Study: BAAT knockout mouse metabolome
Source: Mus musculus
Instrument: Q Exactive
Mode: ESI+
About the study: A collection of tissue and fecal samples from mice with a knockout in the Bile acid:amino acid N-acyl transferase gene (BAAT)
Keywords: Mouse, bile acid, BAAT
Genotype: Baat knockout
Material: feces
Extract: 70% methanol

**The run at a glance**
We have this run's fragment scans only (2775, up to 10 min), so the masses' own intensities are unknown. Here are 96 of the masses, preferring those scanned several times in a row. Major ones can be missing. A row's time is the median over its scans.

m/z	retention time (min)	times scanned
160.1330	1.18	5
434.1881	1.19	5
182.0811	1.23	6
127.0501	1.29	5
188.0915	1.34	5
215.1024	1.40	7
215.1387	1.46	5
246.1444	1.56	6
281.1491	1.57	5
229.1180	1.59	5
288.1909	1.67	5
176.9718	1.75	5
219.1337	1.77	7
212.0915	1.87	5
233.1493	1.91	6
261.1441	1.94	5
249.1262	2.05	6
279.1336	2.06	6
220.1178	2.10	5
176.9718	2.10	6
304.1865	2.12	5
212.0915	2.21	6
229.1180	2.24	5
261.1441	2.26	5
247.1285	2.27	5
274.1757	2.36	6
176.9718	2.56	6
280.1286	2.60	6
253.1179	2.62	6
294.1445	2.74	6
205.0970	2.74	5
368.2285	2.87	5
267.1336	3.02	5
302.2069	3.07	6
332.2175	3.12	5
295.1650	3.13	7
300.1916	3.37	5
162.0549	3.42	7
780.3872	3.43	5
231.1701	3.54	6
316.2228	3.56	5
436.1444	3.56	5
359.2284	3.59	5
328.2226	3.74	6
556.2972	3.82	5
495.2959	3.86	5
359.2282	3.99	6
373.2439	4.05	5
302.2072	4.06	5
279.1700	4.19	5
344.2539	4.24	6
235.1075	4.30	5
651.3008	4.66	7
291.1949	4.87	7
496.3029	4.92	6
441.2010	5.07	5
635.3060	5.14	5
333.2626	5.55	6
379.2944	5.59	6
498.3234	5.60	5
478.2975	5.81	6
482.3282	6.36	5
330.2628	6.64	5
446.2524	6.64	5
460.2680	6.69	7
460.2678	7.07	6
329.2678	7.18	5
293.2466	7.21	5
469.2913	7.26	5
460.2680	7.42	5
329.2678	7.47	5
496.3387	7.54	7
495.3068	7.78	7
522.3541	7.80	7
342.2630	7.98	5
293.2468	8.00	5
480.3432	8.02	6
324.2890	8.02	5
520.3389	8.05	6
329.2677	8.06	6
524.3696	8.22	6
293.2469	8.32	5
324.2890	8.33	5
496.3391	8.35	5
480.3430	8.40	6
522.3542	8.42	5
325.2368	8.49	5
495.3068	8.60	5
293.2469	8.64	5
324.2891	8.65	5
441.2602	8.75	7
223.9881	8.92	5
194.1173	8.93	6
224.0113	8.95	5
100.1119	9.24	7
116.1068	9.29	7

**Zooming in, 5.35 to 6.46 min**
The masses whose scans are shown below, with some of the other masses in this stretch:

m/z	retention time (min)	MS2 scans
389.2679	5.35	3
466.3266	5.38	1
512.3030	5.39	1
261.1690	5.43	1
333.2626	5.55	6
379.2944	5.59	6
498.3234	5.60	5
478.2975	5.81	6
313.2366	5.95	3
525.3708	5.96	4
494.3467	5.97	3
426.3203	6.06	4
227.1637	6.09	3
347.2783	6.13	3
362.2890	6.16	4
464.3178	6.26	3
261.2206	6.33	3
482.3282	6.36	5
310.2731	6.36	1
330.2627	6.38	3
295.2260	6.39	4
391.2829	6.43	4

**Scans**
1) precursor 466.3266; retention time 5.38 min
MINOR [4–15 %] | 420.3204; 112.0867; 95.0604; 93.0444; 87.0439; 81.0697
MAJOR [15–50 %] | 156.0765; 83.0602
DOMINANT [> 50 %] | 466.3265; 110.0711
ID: Ion formula C25H44N3O5+; adduct and structure open.

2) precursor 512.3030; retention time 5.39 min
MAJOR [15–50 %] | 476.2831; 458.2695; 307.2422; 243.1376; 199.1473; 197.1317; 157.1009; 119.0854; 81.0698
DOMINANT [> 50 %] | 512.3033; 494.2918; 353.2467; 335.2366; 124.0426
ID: Ion formula C27H46NO6S+; adduct and structure open. Class: Steroids and steroid derivatives.

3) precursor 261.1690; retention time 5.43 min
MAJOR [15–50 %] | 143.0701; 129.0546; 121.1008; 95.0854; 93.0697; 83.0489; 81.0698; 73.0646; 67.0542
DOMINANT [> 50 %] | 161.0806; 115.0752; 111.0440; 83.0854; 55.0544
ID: Fragment formulas: 161.0806 C7H13O4+, 111.0440 C6H7O2+, 55.0544 C4H7+. Likely formula C13H24O5 ([M+H]+, ion C13H25O5+).
Candidates for C13H24O5 [M+H]+, with the chance of each:
  22% 6-O-(6-hydroxyhexyl) 1-O-methyl hexanedioate, COC(=O)CCCCC(=O)OCCCCCCO
  11% O=C(O)CCCCCC(=O)OCCCCCCO (in silico)
  5% 6-(7-hydroxyheptoxy)-6-oxohexanoic acid, O=C(O)CCCCC(=O)OCCCCCCCO
  62% not listed

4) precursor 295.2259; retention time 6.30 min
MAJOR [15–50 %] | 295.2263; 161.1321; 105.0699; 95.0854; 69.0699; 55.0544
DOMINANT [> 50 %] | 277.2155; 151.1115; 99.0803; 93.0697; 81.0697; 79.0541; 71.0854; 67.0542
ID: Ion formula C18H31O3+; adduct and structure open.

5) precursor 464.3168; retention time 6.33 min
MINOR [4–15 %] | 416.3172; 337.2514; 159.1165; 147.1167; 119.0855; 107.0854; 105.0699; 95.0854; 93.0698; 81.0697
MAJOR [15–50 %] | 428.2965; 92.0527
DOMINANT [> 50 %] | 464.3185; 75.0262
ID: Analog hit: a known compound | CSCCNC1CCC2(C)C(C1)CC(O)C1C2CC(O)C2(C)C(C(C)CCC(=O)O)CCC12 | [M+H]+ | delta -18.0106 | -H2O. That gives C27H46NO3S+. Suggests water lost: an anhydro form, or an in-source dehydration ion of the same compound. The formula is firmer than the structure.

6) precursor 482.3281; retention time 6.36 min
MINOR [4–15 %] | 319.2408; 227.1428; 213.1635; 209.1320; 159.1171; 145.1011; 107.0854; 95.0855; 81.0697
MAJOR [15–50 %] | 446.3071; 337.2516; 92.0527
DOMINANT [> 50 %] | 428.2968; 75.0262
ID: Likely formula C27H47NO4S ([M+H]+, ion C27H48NO4S+). Class: Steroids and steroid derivatives.
Candidates for C27H47NO4S [M+H]+, with the chance of each:
  45% CSCCNC(=O)CCC(C)C1CCC2C3C(O)CC4CC(O)CCC4(C)C3CC(O)C12C
  14% CSCCNC(=O)CCC(C)C1CCC2C3C(O)C(O)C4CC(O)CCC4(C)C3CCC12C
  3% CSCCNC(=O)CCC(C)C1C(O)CC2C3C(O)CC4CC(O)CCC4(C)C3CCC21C (in silico)
  38% not listed

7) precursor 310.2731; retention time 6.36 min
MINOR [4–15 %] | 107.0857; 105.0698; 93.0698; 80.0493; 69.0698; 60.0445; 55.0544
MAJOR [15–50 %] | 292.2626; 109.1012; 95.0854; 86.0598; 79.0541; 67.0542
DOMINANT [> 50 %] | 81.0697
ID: Ion formula C19H36NO2+; adduct and structure open.

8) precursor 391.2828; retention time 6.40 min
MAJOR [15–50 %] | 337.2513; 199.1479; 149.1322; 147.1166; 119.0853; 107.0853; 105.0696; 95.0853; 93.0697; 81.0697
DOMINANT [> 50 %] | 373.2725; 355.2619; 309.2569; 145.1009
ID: Losses: H4O2 (two waters) to 355.2619. Neutral formula C24H38O4 ([M+H]+); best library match 12-Ketolithocholic acid, SMILES CC(CCC(=O)O)C1CCC2C3CCC4CC(O)CCC4(C)C3CC(=O)C12C. Class: Steroids and steroid derivatives.

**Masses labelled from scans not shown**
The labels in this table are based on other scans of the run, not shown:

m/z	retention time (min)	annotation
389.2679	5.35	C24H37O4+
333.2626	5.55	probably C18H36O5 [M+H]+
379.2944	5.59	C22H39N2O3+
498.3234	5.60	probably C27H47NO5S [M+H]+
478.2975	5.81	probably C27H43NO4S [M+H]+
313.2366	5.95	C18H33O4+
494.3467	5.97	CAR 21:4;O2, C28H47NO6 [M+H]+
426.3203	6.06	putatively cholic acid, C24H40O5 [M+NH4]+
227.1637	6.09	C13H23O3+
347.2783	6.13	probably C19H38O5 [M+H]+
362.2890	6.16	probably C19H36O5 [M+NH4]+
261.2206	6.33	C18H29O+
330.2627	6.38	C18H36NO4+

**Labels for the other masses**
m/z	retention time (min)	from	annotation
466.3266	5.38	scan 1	C25H44N3O5+
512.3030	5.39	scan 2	C27H46NO6S+
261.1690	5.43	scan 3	probably C13H24O5 [M+H]+
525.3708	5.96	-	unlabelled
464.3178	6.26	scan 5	C27H46NO3S+
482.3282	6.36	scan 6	probably C27H47NO4S [M+H]+
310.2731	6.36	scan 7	C19H36NO2+
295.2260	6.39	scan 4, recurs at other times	C18H31O3+ (perhaps background, or a peak's tail)
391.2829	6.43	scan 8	putatively 12-Ketolithocholic acid, C24H38O4 [M+H]+